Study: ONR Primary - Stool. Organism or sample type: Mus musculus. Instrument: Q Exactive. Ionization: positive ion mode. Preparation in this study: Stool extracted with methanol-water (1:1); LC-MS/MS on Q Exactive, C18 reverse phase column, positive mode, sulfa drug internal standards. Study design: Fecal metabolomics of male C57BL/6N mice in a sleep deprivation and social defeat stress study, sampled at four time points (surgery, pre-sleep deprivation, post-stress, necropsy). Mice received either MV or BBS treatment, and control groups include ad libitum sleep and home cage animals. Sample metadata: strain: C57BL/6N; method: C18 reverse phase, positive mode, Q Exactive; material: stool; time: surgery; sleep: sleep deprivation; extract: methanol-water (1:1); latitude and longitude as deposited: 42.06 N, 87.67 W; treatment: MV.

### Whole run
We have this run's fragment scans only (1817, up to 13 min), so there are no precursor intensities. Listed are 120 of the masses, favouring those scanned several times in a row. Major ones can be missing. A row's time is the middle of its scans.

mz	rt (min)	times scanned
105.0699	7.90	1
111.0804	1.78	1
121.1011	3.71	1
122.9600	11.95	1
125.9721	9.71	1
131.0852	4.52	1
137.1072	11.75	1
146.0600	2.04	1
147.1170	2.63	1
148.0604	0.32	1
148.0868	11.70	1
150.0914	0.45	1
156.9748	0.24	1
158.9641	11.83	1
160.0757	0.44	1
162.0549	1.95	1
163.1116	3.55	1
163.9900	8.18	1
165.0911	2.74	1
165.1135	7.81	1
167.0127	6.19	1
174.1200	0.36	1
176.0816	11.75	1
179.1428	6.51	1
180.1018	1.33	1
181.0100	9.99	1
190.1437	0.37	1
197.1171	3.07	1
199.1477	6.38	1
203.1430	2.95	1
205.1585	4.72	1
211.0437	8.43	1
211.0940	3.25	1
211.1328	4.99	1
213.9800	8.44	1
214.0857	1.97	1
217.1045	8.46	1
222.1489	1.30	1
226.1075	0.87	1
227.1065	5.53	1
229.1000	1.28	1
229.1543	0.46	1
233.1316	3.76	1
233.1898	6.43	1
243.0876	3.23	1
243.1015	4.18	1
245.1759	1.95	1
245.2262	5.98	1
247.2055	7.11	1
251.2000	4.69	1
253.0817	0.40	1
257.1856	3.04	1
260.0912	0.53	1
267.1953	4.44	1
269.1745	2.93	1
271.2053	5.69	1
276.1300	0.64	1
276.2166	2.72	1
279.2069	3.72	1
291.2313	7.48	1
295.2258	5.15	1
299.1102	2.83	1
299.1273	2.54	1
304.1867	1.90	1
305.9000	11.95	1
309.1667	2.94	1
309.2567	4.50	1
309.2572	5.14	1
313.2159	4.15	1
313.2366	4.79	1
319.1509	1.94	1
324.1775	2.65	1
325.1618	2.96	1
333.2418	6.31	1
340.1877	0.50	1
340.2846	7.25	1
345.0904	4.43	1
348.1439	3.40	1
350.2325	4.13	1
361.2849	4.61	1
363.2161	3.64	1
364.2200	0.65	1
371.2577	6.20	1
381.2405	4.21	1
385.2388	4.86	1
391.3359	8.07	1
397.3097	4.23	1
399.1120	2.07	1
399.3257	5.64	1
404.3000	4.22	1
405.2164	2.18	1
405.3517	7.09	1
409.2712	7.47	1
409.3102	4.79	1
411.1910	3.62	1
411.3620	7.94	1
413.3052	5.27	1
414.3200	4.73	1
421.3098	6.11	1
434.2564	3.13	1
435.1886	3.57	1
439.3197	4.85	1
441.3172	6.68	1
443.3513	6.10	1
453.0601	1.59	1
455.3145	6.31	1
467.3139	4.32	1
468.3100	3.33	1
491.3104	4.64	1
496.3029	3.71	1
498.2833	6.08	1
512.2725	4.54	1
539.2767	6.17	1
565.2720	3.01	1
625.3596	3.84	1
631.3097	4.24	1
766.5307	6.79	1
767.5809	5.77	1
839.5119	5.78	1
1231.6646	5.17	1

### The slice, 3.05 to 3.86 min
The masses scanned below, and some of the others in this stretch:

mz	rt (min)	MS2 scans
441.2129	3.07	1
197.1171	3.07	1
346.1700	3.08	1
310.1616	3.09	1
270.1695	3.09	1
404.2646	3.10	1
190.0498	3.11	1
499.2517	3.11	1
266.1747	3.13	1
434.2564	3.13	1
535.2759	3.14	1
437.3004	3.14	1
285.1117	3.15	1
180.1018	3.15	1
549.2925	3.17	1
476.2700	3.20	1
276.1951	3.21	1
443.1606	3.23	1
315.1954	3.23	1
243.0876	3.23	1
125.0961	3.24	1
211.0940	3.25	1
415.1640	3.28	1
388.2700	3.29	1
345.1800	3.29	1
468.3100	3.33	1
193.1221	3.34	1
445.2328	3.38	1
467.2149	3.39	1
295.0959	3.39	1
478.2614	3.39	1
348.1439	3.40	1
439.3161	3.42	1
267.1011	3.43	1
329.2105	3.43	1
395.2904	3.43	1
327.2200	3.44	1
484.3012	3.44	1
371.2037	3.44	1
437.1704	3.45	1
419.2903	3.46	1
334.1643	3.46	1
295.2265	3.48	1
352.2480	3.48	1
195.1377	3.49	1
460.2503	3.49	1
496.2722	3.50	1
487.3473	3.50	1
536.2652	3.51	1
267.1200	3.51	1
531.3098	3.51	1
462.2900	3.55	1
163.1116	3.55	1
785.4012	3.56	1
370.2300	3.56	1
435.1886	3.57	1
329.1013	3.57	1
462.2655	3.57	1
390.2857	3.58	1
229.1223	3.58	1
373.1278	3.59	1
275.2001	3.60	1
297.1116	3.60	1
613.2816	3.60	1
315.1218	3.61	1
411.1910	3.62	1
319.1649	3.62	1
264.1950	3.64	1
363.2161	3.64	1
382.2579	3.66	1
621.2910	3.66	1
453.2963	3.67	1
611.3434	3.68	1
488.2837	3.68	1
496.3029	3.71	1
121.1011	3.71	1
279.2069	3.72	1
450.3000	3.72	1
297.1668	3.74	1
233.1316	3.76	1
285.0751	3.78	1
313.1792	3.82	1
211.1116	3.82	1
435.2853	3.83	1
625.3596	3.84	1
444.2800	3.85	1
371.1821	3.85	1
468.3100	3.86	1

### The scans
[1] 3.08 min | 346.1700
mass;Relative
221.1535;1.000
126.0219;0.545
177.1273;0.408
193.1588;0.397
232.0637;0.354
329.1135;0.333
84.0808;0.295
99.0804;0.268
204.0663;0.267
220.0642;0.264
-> Composition C16H28NO5S+; not identified further.
Peak formulas, by exact mass: 232.0637: C9H14NO4S+ | 221.1535: C14H21O2+ | 220.0642: C8H14NO4S+ | 193.1588: C13H21O+ | 177.1273: C12H17O+ | 126.0219: C2H8NO3S+ | 99.0804: C6H11O+ | 84.0808: C5H10N+

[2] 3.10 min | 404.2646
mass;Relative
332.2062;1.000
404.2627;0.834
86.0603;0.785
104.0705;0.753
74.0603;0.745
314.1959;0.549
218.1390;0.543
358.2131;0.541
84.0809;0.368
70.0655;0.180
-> Formula candidates: C20H38NO7+, score 0.57. Under C20H38NO7+: assigned product ions: 332.2062 C16H30NO6+, 314.1959 C16H28NO5+, 218.1390 C10H20NO4+.

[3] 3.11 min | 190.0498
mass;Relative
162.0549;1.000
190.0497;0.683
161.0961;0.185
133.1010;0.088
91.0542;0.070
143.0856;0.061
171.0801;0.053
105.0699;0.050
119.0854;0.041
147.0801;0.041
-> C10H8NO3+; most likely C10H7NO3 as [M+H]+. No structure assigned.
Peak formulas, by exact mass: 190.0497: C10H8NO3+ precursor | 162.0549: C9H8NO2+ (CO lost) | 91.0542: C7H7+ (C3HNO3 lost)
Possible structures for C10H7NO3 [M+H]+ (probability): Kynurenic acid, O=C(O)c1cc(=O)c2ccccc2[nH]1 (0.10) | 8-hydroxy-2-quinolinecarboxylic acid, O=C(O)c1ccc2cccc(O)c2n1 (0.09) | 8-hydroxy-2-methylquinoline-5,6-dione, Cc1ccc2c(n1)C(O)=CC(=O)C2=O (0.06) | none of these (0.75)

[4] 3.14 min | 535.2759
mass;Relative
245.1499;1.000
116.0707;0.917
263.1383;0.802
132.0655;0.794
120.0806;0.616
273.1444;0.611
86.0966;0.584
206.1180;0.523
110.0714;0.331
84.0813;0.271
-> C26H39N4O8+; most likely C26H38N4O8 as [M+H]+. No structure assigned.
Peak formulas, by exact mass: 273.1444: C12H21N2O5+ | 263.1383: C14H19N2O3+ | 245.1499: C11H21N2O4+ | 206.1180: C12H16NO2+ | 132.0655: C5H10NO3+ | 120.0806: C8H10N+ | 116.0707: C5H10NO2+ | 110.0714: C5H8N3+ | 86.0966: C5H12N+ | 84.0813: C5H10N+

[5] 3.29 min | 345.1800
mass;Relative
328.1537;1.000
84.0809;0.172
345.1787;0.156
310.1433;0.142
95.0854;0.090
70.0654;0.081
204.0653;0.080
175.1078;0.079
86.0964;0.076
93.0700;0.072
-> Composition C19H25N2O4+; not identified further.
Peak formulas, by exact mass: 345.1787: C19H25N2O4+ precursor | 328.1537: C19H22NO4+ (NH3 lost) | 310.1433: C19H20NO3+ (H2O + NH3 lost) | 204.0653: C11H10NO3+ | 175.1078: C7H15N2O3+ | 95.0854: C7H11+ | 93.0700: C7H9+ | 86.0964: C5H12N+ | 84.0809: C5H10N+ | 70.0654: C4H8N+

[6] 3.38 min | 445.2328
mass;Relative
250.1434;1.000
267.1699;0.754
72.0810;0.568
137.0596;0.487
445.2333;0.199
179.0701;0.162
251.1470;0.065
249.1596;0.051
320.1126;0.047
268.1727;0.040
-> Tentatively JBIR-94, COc1cc(CCC(=O)NCCCCNC(=O)CCc2ccc(O)c(OC)c2)ccc1O (C24H32N2O6, [M+H]+). Class: Phenols.
Peak formulas, by exact mass: 445.2333: C24H33N2O6+ precursor | 320.1126: C16H18NO6+ | 267.1699: C14H23N2O3+ | 250.1434: C14H20NO3+ | 249.1596: C14H21N2O2+ | 179.0701: C10H11O3+ | 137.0596: C8H9O2+ | 72.0810: C4H10N+
Possible structures for C24H32N2O6 [M+H]+ (probability): JBIR-94, COc1cc(CCC(=O)NCCCCNC(=O)CCc2ccc(O)c(OC)c2)ccc1O (0.70) | none of these (0.30)

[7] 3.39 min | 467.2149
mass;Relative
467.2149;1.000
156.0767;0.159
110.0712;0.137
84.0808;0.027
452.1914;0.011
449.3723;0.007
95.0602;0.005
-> Appears at about the same time as scan 6, and the two masses fit one molecule, C24H32N2O6, as [M+H]+ there and [M+Na]+ here. So this ion is probably C24H32N2NaO6+.

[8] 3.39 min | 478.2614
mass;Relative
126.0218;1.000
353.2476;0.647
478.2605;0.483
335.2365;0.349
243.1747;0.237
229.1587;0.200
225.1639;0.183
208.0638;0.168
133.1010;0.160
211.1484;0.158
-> C26H40NO5S+; most likely C26H43NO7S as [M+H-2H2O]+. No structure assigned. Class: Steroids and steroid derivatives.
Peak formulas, by exact mass: 478.2605: C26H40NO5S+ precursor | 353.2476: C24H33O2+ | 335.2365: C24H31O+ | 243.1747: C17H23O+ | 229.1587: C16H21O+ | 225.1639: C17H21+ | 211.1484: C16H19+ | 208.0638: C7H14NO4S+ | 133.1010: C10H13+ | 126.0218: C2H8NO3S+
Possible structures (probability): CC(CCC(=O)NCCS(=O)(=O)O)C1CCC2C3C=CC4CC(=O)CCC4(C)C3CC(O)C12C as [M+H-H2O]+ (in silico) (0.07) | CC(CCC(=O)NCCS(=O)(=O)O)C1CCC2=C3CCC4CC(=O)CCC4(C)C3C=CC21C as [M+H]+ (in silico) (0.04) | none of these (0.89)

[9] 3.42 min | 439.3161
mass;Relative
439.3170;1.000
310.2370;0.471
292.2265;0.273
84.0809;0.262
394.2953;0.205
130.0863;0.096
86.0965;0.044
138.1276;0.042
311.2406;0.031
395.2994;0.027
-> Best ion formula, uncertain: C24H43N2O5+. This scan alone may not settle the call.
Peak formulas, by exact mass: 439.3170: C24H43N2O5+ precursor | 394.2953: C23H40NO4+ (CH3NO lost) | 310.2370: C18H32NO3+ | 292.2265: C18H30NO2+ | 138.1276: C9H16N+ | 130.0863: C6H12NO2+ | 86.0965: C5H12N+ | 84.0809: C5H10N+

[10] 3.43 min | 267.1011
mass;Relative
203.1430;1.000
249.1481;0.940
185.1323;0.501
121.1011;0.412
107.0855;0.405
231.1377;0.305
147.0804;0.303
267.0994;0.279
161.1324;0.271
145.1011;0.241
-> Composition C17H15O3+; not identified further.

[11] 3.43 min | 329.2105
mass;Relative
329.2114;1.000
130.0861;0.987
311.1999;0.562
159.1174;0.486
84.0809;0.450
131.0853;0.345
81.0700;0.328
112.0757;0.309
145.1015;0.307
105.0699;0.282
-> Precursor loses H2O to 311.1999. Fragments with one fitting formula: 159.1174 C12H15+, 145.1015 C11H13+, 131.0853 C10H11+, 112.0757 C6H10NO+, 105.0699 C8H9+, 84.0809 C5H10N+, 81.0700 C6H9+. Often a marker: 84.0809 (lysine or pipecolate immonium); isomers are possible.

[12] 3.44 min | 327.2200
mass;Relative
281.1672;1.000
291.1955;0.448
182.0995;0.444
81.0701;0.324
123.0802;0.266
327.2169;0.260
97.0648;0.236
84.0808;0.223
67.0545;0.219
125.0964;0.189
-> Fragments with one fitting formula: 125.0964 C8H13O+, 97.0648 C6H9O+, 84.0808 C5H10N+, 81.0701 C6H9+, 67.0545 C5H7+. Often a marker: 84.0808 (lysine or pipecolate immonium); isomers are possible.

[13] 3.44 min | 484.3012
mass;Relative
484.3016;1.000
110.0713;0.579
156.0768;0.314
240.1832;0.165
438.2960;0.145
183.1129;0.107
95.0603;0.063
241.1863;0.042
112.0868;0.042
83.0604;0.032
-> C24H42N3O7+; most likely C24H41N3O7 as [M+H]+. No structure assigned. Class: Carboxylic acids and derivatives.
Peak formulas, by exact mass: 484.3016: C24H42N3O7+ precursor | 438.2960: C23H40N3O5+ (CH2O2 lost) | 183.1129: C9H15N2O2+ | 156.0768: C6H10N3O2+ | 112.0868: C5H10N3+ | 110.0713: C5H8N3+ | 95.0603: C5H7N2+ | 83.0604: C4H7N2+
Possible structures for C24H41N3O7 [M+H]+ (probability): CC(CCCCCCCCCC(=O)NC(Cc1cnc[nH]1)C(=O)O)OC1OC(C)C(O)CC1O (in silico) (0.11) | none of these (0.89)

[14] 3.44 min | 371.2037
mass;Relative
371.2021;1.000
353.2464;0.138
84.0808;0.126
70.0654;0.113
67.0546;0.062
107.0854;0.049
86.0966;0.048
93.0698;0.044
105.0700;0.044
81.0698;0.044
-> Fragments with one fitting formula: 107.0854 C8H11+, 105.0700 C8H9+, 93.0698 C7H9+, 86.0966 C5H12N+, 84.0808 C5H10N+, 81.0698 C6H9+, 70.0654 C4H8N+, 67.0546 C5H7+. Often a marker: 86.0966 (leucine or isoleucine immonium), 84.0808 (lysine or pipecolate immonium), 70.0654 (proline immonium); isomers are possible.

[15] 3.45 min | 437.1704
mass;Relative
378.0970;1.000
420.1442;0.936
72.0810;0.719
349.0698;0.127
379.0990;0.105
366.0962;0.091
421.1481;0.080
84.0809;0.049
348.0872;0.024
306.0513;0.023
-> Best ion formula, uncertain: C24H25N2O6+.
Peak formulas, by exact mass: 420.1442: C24H22NO6+ (NH3 lost) | 378.0970: C21H16NO6+ (C3H9N lost) | 366.0962: C20H16NO6+ (C4H9N lost) | 349.0698: C20H13O6+ (C4H12N2 lost) | 84.0809: C5H10N+ | 72.0810: C4H10N+

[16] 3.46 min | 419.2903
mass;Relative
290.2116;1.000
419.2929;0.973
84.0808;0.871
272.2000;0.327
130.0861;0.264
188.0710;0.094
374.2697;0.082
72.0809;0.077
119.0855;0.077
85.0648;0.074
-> Formula candidates: C24H39N2O4+, score 0.88. Top candidate: [M+H]+ of C24H38N2O4. Under C24H39N2O4+: fragments: 374.2697 C23H36NO3+, 290.2116 C18H28NO2+, 272.2000 C18H26NO+, 188.0710 C11H10NO2+, 130.0861 C6H12NO2+, 119.0855 C9H11+, 85.0648 C5H9O+, 84.0808 C5H10N+, 72.0809 C4H10N+.

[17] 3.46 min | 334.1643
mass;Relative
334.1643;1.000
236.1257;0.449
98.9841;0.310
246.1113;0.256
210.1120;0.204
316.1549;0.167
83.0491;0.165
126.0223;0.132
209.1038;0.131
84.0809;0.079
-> Best ion formula, uncertain: C18H24NO5+.
Peak formulas, by exact mass: 334.1643: C18H24NO5+ precursor | 316.1549: C18H22NO4+ (H2O lost) | 246.1113: C14H16NO3+ (C4H8O2 lost) | 210.1120: C11H16NO3+ | 209.1038: C11H15NO3+• | 84.0809: C5H10N+ | 83.0491: C5H7O+

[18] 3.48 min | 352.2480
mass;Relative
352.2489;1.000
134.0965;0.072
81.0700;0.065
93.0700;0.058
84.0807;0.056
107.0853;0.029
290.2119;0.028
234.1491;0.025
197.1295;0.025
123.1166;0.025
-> Best ion formula, uncertain: C20H34NO4+.
Peak formulas, by exact mass: 352.2489: C20H34NO4+ precursor | 290.2119: C18H28NO2+ (C2H6O2 lost) | 234.1491: C14H20NO2+ | 134.0965: C9H12N+ | 123.1166: C9H15+ | 107.0853: C8H11+ | 93.0700: C7H9+ | 84.0807: C5H10N+ | 81.0700: C6H9+

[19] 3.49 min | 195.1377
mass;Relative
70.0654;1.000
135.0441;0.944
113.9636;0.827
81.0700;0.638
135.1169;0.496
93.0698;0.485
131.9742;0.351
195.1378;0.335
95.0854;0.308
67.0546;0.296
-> Precursor loses C2H4O2 to 135.1169. Fragments with one fitting formula: 135.1169 C10H15+, 95.0854 C7H11+, 93.0698 C7H9+, 81.0700 C6H9+, 67.0546 C5H7+.

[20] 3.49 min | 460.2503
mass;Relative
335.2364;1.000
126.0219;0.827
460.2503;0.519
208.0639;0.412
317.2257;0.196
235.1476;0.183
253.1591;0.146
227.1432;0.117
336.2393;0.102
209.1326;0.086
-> Best ion formula, uncertain: C26H38NO4S+.
Peak formulas, by exact mass: 460.2503: C26H38NO4S+ precursor | 335.2364: C24H31O+ | 317.2257: C24H29+ | 253.1591: C18H21O+ | 235.1476: C18H19+ | 227.1432: C16H19O+ | 209.1326: C16H17+ | 208.0639: C7H14NO4S+ | 126.0219: C2H8NO3S+

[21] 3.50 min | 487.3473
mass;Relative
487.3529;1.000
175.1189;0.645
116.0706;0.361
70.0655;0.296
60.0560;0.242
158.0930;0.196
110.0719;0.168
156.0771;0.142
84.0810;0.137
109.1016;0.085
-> Fragments with one fitting formula: 116.0706 C5H10NO2+, 109.1016 C8H13+, 84.0810 C5H10N+, 70.0655 C4H8N+. Often a marker: 84.0810 (lysine or pipecolate immonium), 70.0655 (proline immonium); isomers are possible.

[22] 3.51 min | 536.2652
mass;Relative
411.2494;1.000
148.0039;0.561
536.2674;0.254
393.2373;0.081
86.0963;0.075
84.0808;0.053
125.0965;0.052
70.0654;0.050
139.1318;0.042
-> Likely CC(CCC(=O)NCCS(=O)(=O)O)C1CCC2C3C(O)CC4CC(=O)CCC4(C)C3CC(O)C12C or a close isomer (C26H43NO7S, [M+Na]+).
Peak formulas, by exact mass: 536.2674: C26H43NNaO7S+ precursor | 411.2494: C24H36NaO4+ | 148.0039: C2H7NNaO3S+ | 125.0965: C8H13O+ | 86.0963: C5H12N+ | 84.0808: C5H10N+ | 70.0654: C4H8N+
Possible structures for C26H43NO7S [M+Na]+ (probability): CC(CCC(=O)NCCS(=O)(=O)O)C1CCC2C3C(O)CC4CC(=O)CCC4(C)C3CC(O)C12C (0.29) | none of these (0.71)

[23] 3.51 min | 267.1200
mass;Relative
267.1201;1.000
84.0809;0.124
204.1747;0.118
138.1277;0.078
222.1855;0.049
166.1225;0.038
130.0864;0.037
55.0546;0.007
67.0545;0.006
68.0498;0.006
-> Fragments with one fitting formula: 130.0864 C6H12NO2+, 84.0809 C5H10N+, 68.0498 C4H6N+, 67.0545 C5H7+, 55.0546 C4H7+. Often a marker: 84.0809 (lysine or pipecolate immonium); isomers are possible.

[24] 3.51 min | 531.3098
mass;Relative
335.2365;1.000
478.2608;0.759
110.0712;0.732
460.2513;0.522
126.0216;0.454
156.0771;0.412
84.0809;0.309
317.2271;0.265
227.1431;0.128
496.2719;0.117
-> Appears at about the same time as scan 22, and together they fit one molecule, C26H43NO7S, as [M+Na]+ there and [M+NH4]+ here. The ion is then C26H47N2O7S+.
Peak formulas, by exact mass: 496.2719: C26H42NO6S+ (H2O + NH3 lost) | 478.2608: C26H40NO5S+ (2 H2O + NH3 lost) | 460.2513: C26H38NO4S+ | 227.1431: C16H19O+ | 126.0216: C2H8NO3S+ | 84.0809: C5H10N+
Possible structures for C26H43NO7S [M+NH4]+ (probability): 7-oxo-taurodeoxycholate, CC(CCC(=O)NCCS(=O)(=O)O)C1CCC2C3C(=O)CC4CC(O)CCC4(C)C3CC(O)C12C (0.47) | none of these (0.53)

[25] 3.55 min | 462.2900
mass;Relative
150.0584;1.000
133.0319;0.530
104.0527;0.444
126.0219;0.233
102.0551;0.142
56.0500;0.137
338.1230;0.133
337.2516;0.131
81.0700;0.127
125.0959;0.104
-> Best ion formula, uncertain: C23H44NO6S+. This scan alone may not settle the call.
Peak formulas, by exact mass: 150.0584: C5H12NO2S+ | 133.0319: C5H9O2S+ | 126.0219: C2H8NO3S+ | 125.0959: C8H13O+ | 104.0527: C4H10NS+ | 102.0551: C4H8NO2+ | 81.0700: C6H9+ | 56.0500: C3H6N+

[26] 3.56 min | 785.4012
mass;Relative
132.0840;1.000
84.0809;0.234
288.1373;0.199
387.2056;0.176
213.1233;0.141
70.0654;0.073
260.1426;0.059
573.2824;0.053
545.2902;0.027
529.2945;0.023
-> C38H57N8O8S+; most likely C38H56N8O8S as [M+H]+. No structure assigned.
Peak formulas, by exact mass: 132.0840: C6H14NS+ | 84.0809: C5H10N+ | 70.0654: C4H8N+
Possible structures for C38H56N8O8S [M+H]+ (probability): CSCCC(C(=O)NC(CCC(N)=O)C(=O)NC(C(=O)NC(Cc1c[nH]c2ccccc12)C(=O)N1CCCC1C(=O)N1CCCC1C(=O)O)C(C)C)N(C)C (in silico) (0.10) | none of these (0.90)

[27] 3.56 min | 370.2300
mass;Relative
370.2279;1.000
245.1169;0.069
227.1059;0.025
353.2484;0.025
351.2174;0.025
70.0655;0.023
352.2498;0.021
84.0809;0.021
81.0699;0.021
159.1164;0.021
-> Fragments with one fitting formula: 159.1164 C12H15+, 84.0809 C5H10N+, 81.0699 C6H9+, 70.0655 C4H8N+. Often a marker: 84.0809 (lysine or pipecolate immonium), 70.0655 (proline immonium); isomers are possible.

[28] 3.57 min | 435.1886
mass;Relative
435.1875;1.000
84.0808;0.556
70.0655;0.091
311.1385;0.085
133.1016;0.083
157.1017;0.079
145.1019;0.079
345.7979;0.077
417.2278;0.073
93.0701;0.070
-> Best ion formula, uncertain: C23H28N2NaO5+. This scan alone may not settle the call.
Peak formulas, by exact mass: 435.1875: C23H28N2NaO5+ precursor | 311.1385: C18H19N2O3+ | 157.1017: C12H13+ | 145.1019: C11H13+ | 133.1016: C10H13+ | 93.0701: C7H9+ | 84.0808: C5H10N+ | 70.0655: C4H8N+
Possible structures for C23H28N2O5 [M+Na]+ (probability): CCOc1cccc(C(O)=C2C(=O)C(=O)N(CCCN(C)C)C2c2ccc(C)o2)c1 (0.11) | CCCOc1ccc(C(O)=C2C(=O)C(=O)N(CCCN(C)C)C2c2ccco2)cc1 (0.04) | CC(C)Oc1ccc(C(O)=C2C(=O)C(=O)N(CCCN(C)C)C2c2ccco2)cc1 (0.04) | none of these (0.81)

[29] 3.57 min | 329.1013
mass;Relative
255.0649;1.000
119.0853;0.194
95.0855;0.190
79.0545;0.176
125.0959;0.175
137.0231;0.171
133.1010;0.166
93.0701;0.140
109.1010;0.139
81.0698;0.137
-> Best ion formula, uncertain: C18H17O6+.
Peak formulas, by exact mass: 255.0649: C15H11O4+ (C3H6O2 lost) | 137.0231: C7H5O3+ | 133.1010: C10H13+ | 119.0853: C9H11+ | 95.0855: C7H11+ | 93.0701: C7H9+ | 81.0698: C6H9+ | 79.0545: C6H7+

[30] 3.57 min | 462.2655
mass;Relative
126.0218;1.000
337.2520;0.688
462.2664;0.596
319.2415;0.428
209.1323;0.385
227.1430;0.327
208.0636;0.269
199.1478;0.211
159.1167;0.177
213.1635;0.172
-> Best ion formula, uncertain: C26H40NO4S+. May be an in-source fragment.
Peak formulas, by exact mass: 462.2664: C26H40NO4S+ precursor | 337.2520: C24H33O+ | 319.2415: C24H31+ | 227.1430: C16H19O+ | 213.1635: C16H21+ | 209.1323: C16H17+ | 208.0636: C7H14NO4S+ | 199.1478: C15H19+ | 159.1167: C12H15+ | 126.0218: C2H8NO3S+

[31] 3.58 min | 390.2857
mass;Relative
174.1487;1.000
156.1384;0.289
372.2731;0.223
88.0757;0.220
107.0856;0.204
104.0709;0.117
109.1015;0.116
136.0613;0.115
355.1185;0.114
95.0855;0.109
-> Formula candidates: C20H40NO6+, score 0.76. Top candidate: [M+H]+ of C20H39NO6. Under C20H40NO6+: peaks explained: 372.2731 C20H38NO5+, 174.1487 C9H20NO2+, 156.1384 C9H18NO+, 136.0613 C4H10NO4+, 109.1015 C8H13+, 107.0856 C8H11+, 104.0709 C4H10NO2+, 95.0855 C7H11+, 88.0757 C4H10NO+.

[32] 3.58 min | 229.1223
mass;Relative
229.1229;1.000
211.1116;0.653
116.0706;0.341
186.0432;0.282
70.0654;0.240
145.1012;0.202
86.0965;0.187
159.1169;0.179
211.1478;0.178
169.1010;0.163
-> Precursor loses H2O to 211.1116, C2H4O2 to 169.1010. Fragments with one fitting formula: 169.1010 C13H13+, 159.1169 C12H15+, 145.1012 C11H13+, 86.0965 C5H12N+, 70.0654 C4H8N+. Often a marker: 86.0965 (leucine or isoleucine immonium), 70.0654 (proline immonium); isomers are possible.

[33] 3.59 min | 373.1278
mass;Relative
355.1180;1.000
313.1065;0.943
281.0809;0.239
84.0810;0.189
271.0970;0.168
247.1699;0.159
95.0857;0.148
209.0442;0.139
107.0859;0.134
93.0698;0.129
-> Precursor loses H2O to 355.1180, C2H4O2 to 313.1065. Fragments with one fitting formula: 107.0859 C8H11+, 95.0857 C7H11+, 93.0698 C7H9+, 84.0810 C5H10N+. Often a marker: 84.0810 (lysine or pipecolate immonium); isomers are possible.

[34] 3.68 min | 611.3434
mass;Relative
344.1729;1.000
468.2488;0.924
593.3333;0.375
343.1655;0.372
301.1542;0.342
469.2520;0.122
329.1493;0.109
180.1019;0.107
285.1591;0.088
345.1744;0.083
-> C33H47N4O7+; most likely C33H46N4O7 as [M+H]+. No structure assigned. Class: Tetrapyrroles and derivatives.
Peak formulas, by exact mass: 593.3333: C33H45N4O6+ (H2O lost) | 468.2488: C26H34N3O5+ | 344.1729: C19H24N2O4+• | 343.1655: C19H23N2O4+ | 329.1493: C18H21N2O4+ | 301.1542: C17H21N2O3+ | 285.1591: C17H21N2O2+ | 180.1019: C10H14NO2+

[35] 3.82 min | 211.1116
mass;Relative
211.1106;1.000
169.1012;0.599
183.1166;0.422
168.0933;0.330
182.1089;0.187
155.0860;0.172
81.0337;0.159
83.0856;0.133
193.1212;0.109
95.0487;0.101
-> Composition C15H15O+; not identified further.
Peak formulas, by exact mass: 211.1106: C15H15O+ precursor | 183.1166: C14H15+ (CO lost) | 182.1089: C14H14+• | 169.1012: C13H13+ (C2H2O lost) | 168.0933: C13H12+• | 155.0860: C12H11+ (C3H4O lost) | 95.0487: C6H7O+ | 81.0337: C5H5O+

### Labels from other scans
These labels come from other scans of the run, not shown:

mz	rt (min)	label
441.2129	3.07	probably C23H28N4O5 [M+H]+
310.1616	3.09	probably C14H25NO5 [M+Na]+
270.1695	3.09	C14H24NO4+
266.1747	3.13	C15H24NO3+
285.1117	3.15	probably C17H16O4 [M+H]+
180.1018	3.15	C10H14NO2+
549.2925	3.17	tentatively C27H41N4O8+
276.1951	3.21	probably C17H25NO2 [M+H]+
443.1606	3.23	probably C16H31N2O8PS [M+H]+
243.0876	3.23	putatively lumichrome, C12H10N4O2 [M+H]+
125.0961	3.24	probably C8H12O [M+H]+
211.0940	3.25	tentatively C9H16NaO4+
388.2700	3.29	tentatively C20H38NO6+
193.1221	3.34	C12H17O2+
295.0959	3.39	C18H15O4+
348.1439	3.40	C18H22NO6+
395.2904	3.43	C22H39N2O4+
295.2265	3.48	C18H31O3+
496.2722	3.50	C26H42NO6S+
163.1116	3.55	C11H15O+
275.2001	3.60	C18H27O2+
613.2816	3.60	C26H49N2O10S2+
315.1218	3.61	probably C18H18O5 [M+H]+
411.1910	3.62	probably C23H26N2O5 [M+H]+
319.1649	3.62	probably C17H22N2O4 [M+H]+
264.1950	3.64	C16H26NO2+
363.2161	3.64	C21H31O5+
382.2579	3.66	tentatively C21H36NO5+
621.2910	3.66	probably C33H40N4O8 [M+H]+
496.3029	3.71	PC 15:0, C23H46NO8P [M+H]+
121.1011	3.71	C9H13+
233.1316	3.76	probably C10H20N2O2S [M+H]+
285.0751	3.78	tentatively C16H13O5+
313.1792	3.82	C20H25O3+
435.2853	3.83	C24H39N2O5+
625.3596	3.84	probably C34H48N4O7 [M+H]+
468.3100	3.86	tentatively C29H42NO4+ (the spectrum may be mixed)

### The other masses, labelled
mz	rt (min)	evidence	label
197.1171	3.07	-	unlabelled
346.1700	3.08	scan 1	C16H28NO5S+
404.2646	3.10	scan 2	unlabelled
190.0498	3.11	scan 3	probably C10H7NO3 [M+H]+
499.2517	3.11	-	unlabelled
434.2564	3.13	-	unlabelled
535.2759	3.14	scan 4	probably C26H38N4O8 [M+H]+
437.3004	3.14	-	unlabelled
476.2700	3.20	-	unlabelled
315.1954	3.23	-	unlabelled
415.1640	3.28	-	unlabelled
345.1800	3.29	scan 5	C19H25N2O4+
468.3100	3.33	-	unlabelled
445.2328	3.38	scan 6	tentatively JBIR-94, C24H32N2O6 [M+H]+
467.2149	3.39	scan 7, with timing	probably [M+Na]+ of the molecule that gives 445.2328 (tentatively JBIR-94)
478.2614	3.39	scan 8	probably C26H43NO7S [M+H-2H2O]+
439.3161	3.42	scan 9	tentatively C24H43N2O5+
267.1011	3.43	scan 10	probably C17H15O3+
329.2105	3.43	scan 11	unlabelled
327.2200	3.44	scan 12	unlabelled
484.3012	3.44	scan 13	probably C24H41N3O7 [M+H]+
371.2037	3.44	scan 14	unlabelled
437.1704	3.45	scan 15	tentatively C24H25N2O6+
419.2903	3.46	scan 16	unlabelled
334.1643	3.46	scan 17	tentatively C18H24NO5+
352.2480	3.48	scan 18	tentatively C20H34NO4+
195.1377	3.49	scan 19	unlabelled
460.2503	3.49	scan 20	tentatively C26H38NO4S+
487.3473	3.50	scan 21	unlabelled
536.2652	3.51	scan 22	likely CC(CCC(=O)NCCS(=O)(=O)O)C1CCC2C3C(O)CC4CC(=O)CCC4(C)C3CC(O)C12C or an isomer, C26H43NO7S [M+Na]+
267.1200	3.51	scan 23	unlabelled
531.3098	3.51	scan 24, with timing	probably [M+NH4]+ of the molecule that gives 536.2652 (C26H43NO7S)
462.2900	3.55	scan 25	tentatively C23H44NO6S+
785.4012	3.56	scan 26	probably C38H56N8O8S [M+H]+
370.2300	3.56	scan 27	unlabelled
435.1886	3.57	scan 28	tentatively C23H28N2NaO5+
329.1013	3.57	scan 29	tentatively C18H17O6+
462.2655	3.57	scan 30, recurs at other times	tentatively C26H40NO4S+ (perhaps background, or a peak's tail)
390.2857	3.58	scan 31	unlabelled
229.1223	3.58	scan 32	unlabelled
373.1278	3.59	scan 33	unlabelled
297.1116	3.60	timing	probably [M+H-H2O]+ of the molecule that gives 315.1218 (C18H18O5)
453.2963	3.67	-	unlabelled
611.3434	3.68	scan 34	probably C33H46N4O7 [M+H]+
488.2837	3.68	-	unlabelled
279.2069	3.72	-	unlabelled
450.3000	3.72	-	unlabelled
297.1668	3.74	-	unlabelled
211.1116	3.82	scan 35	C15H15O+
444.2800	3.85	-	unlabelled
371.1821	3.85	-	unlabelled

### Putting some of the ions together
- At 3.38 min, 2 masses probably come from one molecule, tentatively JBIR-94 (C24H32N2O6): 445.2328 [M+H]+ and 467.2149 [M+Na]+.
- At 3.51 min, 2 masses probably come from one molecule, likely CC(CCC(=O)NCCS(=O)(=O)O)C1CCC2C3C(O)CC4CC(=O)CCC4(C)C3CC(O)C12C or an isomer (C26H43NO7S): 536.2652 [M+Na]+ and 531.3098 [M+NH4]+.
- At 3.61 min, 2 masses probably come from one molecule, C18H18O5: 315.1218 [M+H]+ and 297.1116 [M+H-H2O]+.